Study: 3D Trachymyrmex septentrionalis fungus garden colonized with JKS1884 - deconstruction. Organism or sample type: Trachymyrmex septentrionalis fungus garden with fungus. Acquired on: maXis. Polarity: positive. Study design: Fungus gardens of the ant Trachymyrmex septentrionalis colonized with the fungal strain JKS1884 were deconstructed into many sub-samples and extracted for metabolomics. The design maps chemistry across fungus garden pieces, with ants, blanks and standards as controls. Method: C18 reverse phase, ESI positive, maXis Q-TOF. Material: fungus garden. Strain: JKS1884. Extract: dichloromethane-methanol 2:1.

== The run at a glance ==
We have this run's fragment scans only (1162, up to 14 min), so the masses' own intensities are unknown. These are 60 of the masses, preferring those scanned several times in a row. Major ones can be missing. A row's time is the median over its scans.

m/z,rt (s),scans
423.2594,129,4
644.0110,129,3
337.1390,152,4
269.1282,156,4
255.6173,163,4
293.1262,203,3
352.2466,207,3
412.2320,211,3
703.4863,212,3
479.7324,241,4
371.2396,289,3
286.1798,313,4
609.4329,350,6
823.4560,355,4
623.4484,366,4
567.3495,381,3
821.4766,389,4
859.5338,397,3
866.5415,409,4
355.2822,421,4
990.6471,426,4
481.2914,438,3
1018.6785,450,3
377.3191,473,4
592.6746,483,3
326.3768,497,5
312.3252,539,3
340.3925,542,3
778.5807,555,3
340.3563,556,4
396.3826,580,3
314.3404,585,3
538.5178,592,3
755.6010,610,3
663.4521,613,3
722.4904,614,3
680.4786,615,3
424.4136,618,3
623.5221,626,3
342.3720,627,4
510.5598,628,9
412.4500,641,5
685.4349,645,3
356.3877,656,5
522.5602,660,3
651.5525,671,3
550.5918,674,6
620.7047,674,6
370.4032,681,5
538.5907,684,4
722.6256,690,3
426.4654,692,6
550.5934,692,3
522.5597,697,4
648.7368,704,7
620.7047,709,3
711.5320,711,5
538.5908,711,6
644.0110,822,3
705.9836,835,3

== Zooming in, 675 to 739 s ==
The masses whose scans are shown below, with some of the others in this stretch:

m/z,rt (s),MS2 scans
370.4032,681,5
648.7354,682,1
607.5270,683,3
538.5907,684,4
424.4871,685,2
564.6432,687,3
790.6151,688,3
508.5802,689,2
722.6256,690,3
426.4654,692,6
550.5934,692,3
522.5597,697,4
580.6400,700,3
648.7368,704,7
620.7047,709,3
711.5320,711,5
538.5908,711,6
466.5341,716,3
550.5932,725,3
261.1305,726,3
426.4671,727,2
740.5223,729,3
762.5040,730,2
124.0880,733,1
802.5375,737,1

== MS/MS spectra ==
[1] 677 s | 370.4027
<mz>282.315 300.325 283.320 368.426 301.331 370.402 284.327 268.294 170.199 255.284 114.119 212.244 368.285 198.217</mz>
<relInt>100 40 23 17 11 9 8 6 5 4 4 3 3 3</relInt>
Ion formula probably C24H52NO+. A better scan would help confirm this. Confidence 0.76.
Peak assignments:
- 370.402: precursor
- 300.325: C19H42NO+ loss of C5H10
- 282.315: C19H40N+ loss of C5H12O

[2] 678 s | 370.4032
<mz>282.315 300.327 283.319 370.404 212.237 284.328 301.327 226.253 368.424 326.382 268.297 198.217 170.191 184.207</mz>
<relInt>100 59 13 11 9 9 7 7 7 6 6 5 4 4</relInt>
Ion formula probably C24H52NO+. A better scan would help confirm this. Confidence 0.76.
Peak assignments:
- 370.404: precursor
- 300.327: C19H42NO+ loss of C5H10
- 282.315: C19H40N+ loss of C5H12O
- 226.253: C15H32N+ loss of C9H20O
- 212.237: C14H30N+ loss of C10H22O
- 170.191: C11H24N+

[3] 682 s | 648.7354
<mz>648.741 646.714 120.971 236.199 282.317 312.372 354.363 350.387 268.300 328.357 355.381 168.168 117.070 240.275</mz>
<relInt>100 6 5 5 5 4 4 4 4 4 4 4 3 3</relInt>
Ion formula probably C45H94N+. A better scan would help confirm this.

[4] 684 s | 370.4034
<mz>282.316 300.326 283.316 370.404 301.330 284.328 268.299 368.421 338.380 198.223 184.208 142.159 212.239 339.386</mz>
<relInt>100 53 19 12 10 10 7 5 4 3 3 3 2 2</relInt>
Ion formula probably C24H52NO+. A better scan would help confirm this. Confidence 0.75.
Peak assignments:
- 370.404: precursor
- 300.326: C19H42NO+ loss of C5H10
- 282.316: C19H40N+ loss of C5H12O
- 268.299: C18H38N+ loss of C6H14O

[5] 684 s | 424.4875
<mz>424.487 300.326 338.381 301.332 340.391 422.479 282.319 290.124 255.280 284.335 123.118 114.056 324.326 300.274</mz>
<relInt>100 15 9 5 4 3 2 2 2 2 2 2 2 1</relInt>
Composition C29H62N+; not identified further. A better scan would help confirm this.

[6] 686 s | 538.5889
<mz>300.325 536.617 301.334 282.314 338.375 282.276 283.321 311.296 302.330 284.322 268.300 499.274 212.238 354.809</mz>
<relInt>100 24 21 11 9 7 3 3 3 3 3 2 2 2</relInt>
Composition C36H76NO+; not identified further. Confidence 0.94.
Peak assignments:
- 300.325: C19H42NO+
- 282.314: C19H40N+

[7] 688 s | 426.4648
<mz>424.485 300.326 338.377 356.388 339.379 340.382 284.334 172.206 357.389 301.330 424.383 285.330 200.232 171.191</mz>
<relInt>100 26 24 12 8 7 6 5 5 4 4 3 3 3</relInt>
Ion formula probably C28H60NO+. A better scan would help confirm this. Some main peaks are unassigned, so the spectrum may be mixed.

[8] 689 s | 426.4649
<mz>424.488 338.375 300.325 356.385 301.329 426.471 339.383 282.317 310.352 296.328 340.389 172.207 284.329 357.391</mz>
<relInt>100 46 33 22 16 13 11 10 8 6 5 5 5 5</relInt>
Ion formula probably C28H60NO+. A better scan would help confirm this.

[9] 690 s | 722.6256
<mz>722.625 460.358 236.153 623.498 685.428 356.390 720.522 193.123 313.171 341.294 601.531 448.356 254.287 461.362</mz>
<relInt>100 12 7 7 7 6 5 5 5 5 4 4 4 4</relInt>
Composition C42H85NNaO6+; not identified further. Another ion of the same compound would help confirm this.

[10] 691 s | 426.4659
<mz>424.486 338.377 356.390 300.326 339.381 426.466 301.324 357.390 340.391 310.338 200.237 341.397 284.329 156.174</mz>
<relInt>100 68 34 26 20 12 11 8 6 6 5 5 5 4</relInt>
Ion formula probably C28H60NO+. A better scan would help confirm this.

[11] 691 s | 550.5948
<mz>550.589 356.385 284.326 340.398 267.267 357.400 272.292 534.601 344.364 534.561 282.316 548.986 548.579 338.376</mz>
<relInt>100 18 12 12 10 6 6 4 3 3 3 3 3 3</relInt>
Ion formula probably C37H76NO+. A better scan would help confirm this.

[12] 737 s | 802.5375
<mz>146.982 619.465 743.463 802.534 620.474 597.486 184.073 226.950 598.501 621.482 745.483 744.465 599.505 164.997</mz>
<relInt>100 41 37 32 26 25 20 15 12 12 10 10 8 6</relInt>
[M+Na]+ of PC 36:5, C44H78NO8P. Confidence 0.93.
Peak assignments:
- 802.534: precursor
- 743.463: C41H69NaO8P+ loss of C3H9N
- 599.505: C39H67O4+
- 146.982: C2H5NaO4P+

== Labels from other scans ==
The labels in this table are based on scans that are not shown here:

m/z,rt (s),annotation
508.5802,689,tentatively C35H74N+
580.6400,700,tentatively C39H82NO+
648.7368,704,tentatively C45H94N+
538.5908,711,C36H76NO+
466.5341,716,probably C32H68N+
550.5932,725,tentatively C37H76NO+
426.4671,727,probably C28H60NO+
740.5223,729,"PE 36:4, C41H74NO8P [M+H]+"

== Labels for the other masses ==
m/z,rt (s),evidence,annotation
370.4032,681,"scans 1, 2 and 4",tentatively C24H52NO+
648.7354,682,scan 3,tentatively C45H94N+
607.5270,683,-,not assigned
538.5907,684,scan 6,C36H76NO+
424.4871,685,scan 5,probably C29H62N+
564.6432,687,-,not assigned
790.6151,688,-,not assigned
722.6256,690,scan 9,probably C42H85NNaO6+
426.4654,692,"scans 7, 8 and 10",tentatively C28H60NO+ (the spectrum may be mixed)
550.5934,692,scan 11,tentatively C37H76NO+
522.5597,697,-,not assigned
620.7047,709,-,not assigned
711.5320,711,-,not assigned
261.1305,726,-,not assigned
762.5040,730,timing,probably [M+Na]+ of the molecule that gives 740.5223 (PE 36:4)
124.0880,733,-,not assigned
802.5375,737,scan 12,"PC 36:5, C44H78NO8P [M+Na]+"

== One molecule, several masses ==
- At 729 s, 2 masses probably come from one molecule, PE 36:4 (C41H74NO8P): 740.5223 [M+H]+ and 762.5040 [M+Na]+.